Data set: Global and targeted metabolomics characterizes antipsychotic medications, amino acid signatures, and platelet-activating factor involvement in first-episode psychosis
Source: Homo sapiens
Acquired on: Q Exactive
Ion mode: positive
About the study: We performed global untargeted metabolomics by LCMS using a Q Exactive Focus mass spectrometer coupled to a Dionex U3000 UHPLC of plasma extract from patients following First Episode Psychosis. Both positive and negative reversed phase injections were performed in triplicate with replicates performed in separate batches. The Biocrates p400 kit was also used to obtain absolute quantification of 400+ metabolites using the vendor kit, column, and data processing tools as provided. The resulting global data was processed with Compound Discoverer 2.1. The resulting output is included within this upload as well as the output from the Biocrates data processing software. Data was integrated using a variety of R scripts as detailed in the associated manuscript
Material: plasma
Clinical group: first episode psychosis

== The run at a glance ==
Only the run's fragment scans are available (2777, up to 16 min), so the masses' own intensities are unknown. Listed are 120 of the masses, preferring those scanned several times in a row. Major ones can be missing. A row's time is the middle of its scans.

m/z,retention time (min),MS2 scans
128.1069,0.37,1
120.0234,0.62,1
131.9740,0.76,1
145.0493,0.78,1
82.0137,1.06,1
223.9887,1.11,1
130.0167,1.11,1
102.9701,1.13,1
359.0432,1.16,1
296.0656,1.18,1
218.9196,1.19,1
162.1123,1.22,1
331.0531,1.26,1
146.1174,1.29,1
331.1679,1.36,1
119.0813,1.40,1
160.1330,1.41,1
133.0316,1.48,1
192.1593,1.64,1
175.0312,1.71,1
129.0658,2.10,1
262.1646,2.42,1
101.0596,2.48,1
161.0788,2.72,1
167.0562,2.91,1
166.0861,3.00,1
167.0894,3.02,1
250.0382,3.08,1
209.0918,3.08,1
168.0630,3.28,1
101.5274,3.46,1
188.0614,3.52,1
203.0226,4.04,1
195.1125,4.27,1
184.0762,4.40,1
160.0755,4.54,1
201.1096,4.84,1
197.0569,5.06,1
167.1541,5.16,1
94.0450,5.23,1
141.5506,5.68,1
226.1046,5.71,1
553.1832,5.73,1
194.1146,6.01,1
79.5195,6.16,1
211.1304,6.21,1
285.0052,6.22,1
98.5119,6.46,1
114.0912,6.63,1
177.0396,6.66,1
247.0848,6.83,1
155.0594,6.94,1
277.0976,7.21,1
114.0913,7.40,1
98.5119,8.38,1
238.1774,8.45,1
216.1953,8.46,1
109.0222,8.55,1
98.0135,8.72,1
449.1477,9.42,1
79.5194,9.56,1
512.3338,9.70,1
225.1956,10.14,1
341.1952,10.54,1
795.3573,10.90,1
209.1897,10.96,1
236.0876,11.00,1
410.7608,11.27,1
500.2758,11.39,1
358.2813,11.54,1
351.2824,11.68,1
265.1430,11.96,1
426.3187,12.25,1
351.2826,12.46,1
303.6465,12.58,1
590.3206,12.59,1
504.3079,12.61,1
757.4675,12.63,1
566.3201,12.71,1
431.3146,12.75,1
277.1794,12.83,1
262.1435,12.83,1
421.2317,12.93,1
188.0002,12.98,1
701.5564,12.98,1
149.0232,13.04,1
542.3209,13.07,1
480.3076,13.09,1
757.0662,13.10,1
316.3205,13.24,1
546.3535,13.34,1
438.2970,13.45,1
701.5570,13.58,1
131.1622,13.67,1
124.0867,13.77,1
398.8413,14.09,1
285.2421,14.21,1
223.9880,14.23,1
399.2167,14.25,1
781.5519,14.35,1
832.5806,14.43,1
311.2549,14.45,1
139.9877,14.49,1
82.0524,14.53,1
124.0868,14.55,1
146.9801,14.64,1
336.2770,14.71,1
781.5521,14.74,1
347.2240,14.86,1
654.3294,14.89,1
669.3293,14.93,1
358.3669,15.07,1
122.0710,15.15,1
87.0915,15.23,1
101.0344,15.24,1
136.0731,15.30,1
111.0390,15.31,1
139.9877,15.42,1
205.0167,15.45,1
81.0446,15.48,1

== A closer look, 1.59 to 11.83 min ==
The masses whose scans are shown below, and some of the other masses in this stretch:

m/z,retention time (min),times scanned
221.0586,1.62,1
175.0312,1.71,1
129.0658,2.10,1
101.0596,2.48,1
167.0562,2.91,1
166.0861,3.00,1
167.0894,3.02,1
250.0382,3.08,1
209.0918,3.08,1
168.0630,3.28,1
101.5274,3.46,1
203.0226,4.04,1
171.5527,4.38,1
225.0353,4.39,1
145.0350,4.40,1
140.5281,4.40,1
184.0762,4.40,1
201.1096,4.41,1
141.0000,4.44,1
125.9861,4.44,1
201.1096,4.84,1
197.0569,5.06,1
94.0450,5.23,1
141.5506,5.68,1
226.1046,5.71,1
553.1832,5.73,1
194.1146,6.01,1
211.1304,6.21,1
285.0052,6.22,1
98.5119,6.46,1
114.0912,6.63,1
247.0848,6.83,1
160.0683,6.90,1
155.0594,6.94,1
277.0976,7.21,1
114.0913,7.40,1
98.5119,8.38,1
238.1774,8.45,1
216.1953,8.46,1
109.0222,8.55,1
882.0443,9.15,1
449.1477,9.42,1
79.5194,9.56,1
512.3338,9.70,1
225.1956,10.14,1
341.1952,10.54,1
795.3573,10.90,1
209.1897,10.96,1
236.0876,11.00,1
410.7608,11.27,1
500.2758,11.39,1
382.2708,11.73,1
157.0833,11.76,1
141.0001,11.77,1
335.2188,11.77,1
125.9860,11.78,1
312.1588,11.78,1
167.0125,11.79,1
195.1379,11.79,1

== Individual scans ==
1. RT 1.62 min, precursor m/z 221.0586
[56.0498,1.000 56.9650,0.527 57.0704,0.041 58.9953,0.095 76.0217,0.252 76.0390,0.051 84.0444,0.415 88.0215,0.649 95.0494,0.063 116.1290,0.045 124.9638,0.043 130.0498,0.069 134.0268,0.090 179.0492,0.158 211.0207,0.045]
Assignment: C7H13N2O4S+; most likely C7H12N2O4S as [M+H]+. No structure assigned. Class: Carboxylic acids and derivatives.
Peaks:
- 179.0492 C5H11N2O3S+
- 134.0268 C4H8NO2S+
- 130.0498 C5H8NO3+
- 95.0494 C6H7O+
- 88.0215 C3H6NS+
- 84.0444 C4H6NO+
- 76.0390 C2H6NO2+
- 76.0217 C2H6NS+
- 58.9953 C2H3S+
- 57.0704 C4H9+
- 56.0498 C3H6N+
Possible structures for C7H12N2O4S [M+H]+ (probability):
- CC(=O)SCC(N)C(=O)NCC(=O)O (in silico), p=8%
- 2-[[(2R)-2-acetamido-3-sulfanylpropanoyl]amino]acetic acid, CC(=O)NC(CS)C(=O)NCC(=O)O, p=7%
- NC(CCSC=O)C(=O)NCC(=O)O (in silico), p=6%
- not listed, p=79%

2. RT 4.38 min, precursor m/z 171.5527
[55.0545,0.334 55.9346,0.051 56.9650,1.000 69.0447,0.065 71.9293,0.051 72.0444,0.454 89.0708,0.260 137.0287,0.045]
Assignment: Reads as inorganic or metal-containing ion. A better scan would help confirm this.

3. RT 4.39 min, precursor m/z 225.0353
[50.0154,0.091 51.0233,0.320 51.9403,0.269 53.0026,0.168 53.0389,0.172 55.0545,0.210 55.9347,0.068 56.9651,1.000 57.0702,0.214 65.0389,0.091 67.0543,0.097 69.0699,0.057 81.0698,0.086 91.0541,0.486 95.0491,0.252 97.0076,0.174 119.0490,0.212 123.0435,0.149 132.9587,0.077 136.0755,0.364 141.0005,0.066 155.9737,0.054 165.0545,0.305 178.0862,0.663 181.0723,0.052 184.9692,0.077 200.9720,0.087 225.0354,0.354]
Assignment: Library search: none. No formula scored well. Fragments with one fitting formula: 95.0491 C6H7O+, 69.0699 C5H9+, 67.0543 C5H7+, 65.0389 C5H5+, 57.0702 C4H9+, 55.0545 C4H7+, 53.0389 C4H5+, 51.0233 C4H3+.

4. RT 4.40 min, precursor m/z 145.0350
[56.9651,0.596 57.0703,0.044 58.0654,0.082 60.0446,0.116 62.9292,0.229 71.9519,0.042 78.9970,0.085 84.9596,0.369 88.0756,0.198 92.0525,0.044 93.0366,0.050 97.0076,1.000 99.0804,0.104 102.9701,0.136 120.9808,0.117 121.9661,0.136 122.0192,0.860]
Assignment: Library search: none. No formula scored well.

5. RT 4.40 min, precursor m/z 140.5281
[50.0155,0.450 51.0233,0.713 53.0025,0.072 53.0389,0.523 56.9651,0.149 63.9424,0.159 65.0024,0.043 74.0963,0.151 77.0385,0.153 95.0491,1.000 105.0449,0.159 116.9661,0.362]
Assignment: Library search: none. No formula scored well.

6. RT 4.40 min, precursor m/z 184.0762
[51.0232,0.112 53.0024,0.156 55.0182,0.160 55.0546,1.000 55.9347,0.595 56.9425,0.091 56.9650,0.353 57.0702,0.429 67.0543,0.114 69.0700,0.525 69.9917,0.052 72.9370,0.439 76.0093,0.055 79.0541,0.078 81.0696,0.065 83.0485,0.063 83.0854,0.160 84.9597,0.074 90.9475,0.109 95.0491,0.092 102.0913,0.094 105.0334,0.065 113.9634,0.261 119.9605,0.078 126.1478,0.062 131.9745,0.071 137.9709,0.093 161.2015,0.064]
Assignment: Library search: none. No formula scored well. Fragments with one fitting formula: 51.0232 C4H3+.

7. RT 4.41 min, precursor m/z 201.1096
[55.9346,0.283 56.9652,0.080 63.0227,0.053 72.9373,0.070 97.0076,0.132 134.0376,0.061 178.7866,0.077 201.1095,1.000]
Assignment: Reads as inorganic or metal-containing ion. A better scan would help confirm this.

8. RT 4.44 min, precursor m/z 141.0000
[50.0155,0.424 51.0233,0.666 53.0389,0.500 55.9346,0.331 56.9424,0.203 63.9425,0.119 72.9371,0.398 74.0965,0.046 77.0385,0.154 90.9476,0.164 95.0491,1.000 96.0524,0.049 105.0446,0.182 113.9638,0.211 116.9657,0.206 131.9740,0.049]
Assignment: The ion is C6H5O2S+. Some main peaks are unassigned, so the spectrum may be mixed.

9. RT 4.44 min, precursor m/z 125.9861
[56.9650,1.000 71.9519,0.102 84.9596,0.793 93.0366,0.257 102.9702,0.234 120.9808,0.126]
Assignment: Reads as inorganic or metal-containing ion.

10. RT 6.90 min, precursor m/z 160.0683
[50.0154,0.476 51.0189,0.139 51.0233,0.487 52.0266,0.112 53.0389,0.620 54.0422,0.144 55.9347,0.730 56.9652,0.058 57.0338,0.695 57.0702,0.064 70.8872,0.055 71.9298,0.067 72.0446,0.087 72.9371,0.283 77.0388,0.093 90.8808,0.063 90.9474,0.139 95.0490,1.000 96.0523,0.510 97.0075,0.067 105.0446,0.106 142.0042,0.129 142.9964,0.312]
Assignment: C7H11O4+; most likely C7H10O4 as [M+H]+. No structure assigned. What was isolated is the M+1 isotope of that ion.

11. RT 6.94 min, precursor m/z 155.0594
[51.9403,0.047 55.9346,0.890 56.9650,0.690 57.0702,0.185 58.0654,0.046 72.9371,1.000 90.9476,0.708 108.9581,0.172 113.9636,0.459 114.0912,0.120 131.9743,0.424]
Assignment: Reads as inorganic or metal-containing ion.

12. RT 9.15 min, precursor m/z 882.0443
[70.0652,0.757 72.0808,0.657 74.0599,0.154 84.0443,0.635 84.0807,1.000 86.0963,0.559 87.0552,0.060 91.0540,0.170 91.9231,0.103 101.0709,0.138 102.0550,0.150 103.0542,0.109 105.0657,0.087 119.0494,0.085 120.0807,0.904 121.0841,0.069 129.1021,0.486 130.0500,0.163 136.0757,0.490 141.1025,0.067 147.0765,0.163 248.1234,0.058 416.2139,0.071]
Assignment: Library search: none. No formula scored well. Fragments with one fitting formula: 147.0765 C5H11N2O3+, 141.1025 C7H13N2O+, 136.0757 C8H10NO+, 130.0500 C5H8NO3+, 129.1021 C6H13N2O+, 120.0807 C8H10N+, 105.0657 C3H9N2O2+, 103.0542 C8H7+, 102.0550 C4H8NO2+, 101.0709 C4H9N2O+, 91.0540 C7H7+, 87.0552 C3H7N2O+, 86.0963 C5H12N+, 84.0807 C5H10N+, 84.0443 C4H6NO+, 74.0599 C3H8NO+, 72.0808 C4H10N+, 70.0652 C4H8N+. Commonly read as 136.0757 (tyrosine immonium), 120.0807 (phenylalanine immonium), 91.0540 (benzyl or tropylium), though other structures fit.

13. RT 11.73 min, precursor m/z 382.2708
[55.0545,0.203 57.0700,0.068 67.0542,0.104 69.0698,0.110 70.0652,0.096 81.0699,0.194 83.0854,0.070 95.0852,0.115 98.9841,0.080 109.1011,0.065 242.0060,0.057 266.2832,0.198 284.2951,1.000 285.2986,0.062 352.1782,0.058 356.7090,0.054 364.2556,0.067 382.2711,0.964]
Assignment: Likely the lipid SPBP 18:0;O2 (C18H40NO5P, [M+H]+).
Peaks:
- 382.2711 C18H41NO5P+ precursor
- 284.2951 C18H38NO+
- 109.1011 C8H13+
- 98.9841 H4O4P+
- 95.0852 C7H11+
- 83.0854 C6H11+
- 81.0699 C6H9+
- 70.0652 C4H8N+
- 69.0698 C5H9+
- 67.0542 C5H7+
- 57.0700 C4H9+
- 55.0545 C4H7+

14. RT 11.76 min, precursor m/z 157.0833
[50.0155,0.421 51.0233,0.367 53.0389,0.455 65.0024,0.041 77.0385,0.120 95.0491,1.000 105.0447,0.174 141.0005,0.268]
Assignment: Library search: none. Candidate ion formulas, none certain: C6H14NaO3+, score 0.11.

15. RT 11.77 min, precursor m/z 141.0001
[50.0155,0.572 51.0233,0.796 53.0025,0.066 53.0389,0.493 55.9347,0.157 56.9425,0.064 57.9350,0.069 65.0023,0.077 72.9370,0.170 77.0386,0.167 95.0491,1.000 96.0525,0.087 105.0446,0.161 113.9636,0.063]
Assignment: The ion is C6H5O2S+. Class: Benzene and substituted derivatives.
Peaks:
- 77.0386 C6H5+
- 65.0023 C4HO+
- 53.0389 C4H5+
- 53.0025 C3HO+
- 51.0233 C4H3+
- 50.0155 C4H2+•

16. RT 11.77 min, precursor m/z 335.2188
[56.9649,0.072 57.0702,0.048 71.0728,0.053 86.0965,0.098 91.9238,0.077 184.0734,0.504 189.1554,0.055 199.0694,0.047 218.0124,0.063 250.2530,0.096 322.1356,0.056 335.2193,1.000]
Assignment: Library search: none. No formula scored well. Fragments with one fitting formula: 86.0965 C5H12N+, 57.0702 C4H9+.

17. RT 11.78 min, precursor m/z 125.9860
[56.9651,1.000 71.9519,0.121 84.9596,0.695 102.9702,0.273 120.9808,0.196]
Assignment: Reads as inorganic or metal-containing ion.

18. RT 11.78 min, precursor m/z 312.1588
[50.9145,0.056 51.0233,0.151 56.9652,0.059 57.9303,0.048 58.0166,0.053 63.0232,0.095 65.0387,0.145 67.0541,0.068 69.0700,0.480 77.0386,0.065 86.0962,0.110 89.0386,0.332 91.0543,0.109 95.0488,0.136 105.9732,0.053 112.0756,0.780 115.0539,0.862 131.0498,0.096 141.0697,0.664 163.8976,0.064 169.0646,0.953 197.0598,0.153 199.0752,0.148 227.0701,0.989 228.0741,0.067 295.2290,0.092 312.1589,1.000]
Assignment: Tentatively Piperettine, O=C(C=CC=CC=Cc1ccc2c(c1)OCO2)N1CCCCC1 (C19H21NO3, [M+H]+). Class: Benzodioxoles.
Peaks:
- 312.1589 C19H22NO3+ precursor
- 227.0701 C14H11O3+
- 199.0752 C13H11O2+
- 197.0598 C13H9O2+
- 169.0646 C12H9O+
- 141.0697 C11H9+
- 131.0498 C9H7O+
- 115.0539 C9H7+
- 112.0756 C6H10NO+
- 95.0488 C6H7O+
- 91.0543 C7H7+
- 89.0386 C7H5+
- 86.0962 C5H12N+
- 77.0386 C6H5+
- 69.0700 C5H9+
- 67.0541 C5H7+
- 65.0387 C5H5+
- 63.0232 C5H3+
- 51.0233 C4H3+
Possible structures for C19H21NO3 [M+H]+ (probability):
- Piperettine, O=C(C=CC=CC=Cc1ccc2c(c1)OCO2)N1CCCCC1, p=63%
- not listed, p=37%

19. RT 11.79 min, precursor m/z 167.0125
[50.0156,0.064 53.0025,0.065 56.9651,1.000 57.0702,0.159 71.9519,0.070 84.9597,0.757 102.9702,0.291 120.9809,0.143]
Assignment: Reads as inorganic or metal-containing ion.

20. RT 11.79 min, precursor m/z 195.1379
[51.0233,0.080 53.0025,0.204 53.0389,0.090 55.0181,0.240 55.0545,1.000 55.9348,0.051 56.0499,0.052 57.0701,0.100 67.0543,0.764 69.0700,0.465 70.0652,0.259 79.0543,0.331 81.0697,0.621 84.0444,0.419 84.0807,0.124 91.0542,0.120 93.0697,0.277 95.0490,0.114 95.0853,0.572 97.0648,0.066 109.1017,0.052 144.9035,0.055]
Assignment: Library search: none. No formula scored well. Fragments with one fitting formula: 109.1017 C8H13+, 97.0648 C6H9O+, 95.0853 C7H11+, 95.0490 C6H7O+, 93.0697 C7H9+, 91.0542 C7H7+, 81.0697 C6H9+, 79.0543 C6H7+, 69.0700 C5H9+, 67.0543 C5H7+, 57.0701 C4H9+, 55.0545 C4H7+, 55.0181 C3H3O+, 53.0389 C4H5+, 51.0233 C4H3+.

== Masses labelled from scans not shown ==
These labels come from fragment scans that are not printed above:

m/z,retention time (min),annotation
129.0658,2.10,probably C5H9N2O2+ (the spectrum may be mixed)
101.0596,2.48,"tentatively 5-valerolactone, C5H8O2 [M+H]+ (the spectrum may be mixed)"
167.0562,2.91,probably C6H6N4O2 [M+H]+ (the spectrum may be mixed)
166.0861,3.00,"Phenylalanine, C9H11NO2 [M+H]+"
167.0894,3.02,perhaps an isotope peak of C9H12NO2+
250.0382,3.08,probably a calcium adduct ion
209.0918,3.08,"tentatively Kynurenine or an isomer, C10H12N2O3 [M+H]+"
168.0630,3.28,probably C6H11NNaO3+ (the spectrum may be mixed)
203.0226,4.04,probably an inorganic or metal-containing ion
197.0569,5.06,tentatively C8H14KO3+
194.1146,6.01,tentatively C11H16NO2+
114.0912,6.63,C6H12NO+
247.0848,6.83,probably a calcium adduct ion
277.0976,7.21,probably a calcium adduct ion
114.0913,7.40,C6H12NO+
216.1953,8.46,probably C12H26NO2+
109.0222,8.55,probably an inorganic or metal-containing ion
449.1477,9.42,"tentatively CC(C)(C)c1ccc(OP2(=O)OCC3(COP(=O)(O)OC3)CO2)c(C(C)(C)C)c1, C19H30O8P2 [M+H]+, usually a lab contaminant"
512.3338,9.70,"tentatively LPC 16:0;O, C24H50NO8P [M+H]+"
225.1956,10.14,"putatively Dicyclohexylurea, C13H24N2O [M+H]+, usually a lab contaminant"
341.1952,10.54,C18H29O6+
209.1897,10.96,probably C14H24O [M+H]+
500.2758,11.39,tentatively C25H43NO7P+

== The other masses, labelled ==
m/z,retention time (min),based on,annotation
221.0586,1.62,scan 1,probably C7H12N2O4S [M+H]+
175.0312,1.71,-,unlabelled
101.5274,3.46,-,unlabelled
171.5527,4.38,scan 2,probably an inorganic or metal-containing ion
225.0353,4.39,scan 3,unlabelled
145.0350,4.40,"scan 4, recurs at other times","unlabelled (perhaps background, or a peak's tail)"
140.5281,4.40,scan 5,unlabelled
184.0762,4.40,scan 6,unlabelled
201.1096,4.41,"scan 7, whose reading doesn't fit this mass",unlabelled
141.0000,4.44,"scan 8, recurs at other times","probably C6H5O2S+ (the spectrum may be mixed) (perhaps background, or a peak's tail)"
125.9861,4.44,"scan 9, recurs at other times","probably an inorganic or metal-containing ion (perhaps background, or a peak's tail)"
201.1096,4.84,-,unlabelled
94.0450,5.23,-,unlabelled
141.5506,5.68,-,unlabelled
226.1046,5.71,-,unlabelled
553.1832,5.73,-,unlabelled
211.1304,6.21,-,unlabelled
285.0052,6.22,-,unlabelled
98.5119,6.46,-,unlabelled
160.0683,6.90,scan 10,perhaps an isotope peak of C7H11O4+
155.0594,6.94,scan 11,probably an inorganic or metal-containing ion
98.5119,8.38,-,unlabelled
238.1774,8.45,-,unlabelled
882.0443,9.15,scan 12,unlabelled
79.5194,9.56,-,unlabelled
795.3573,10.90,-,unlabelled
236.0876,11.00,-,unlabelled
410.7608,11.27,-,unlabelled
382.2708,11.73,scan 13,"likely SPBP 18:0;O2, C18H40NO5P [M+H]+"
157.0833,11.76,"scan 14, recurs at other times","unlabelled (perhaps background, or a peak's tail)"
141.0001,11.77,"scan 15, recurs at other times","C6H5O2S+ (perhaps background, or a peak's tail)"
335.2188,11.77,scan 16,unlabelled
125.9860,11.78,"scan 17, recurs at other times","probably an inorganic or metal-containing ion (perhaps background, or a peak's tail)"
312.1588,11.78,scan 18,"tentatively Piperettine, C19H21NO3 [M+H]+"
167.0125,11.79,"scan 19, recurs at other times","probably an inorganic or metal-containing ion (perhaps background, or a peak's tail)"
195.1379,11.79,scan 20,unlabelled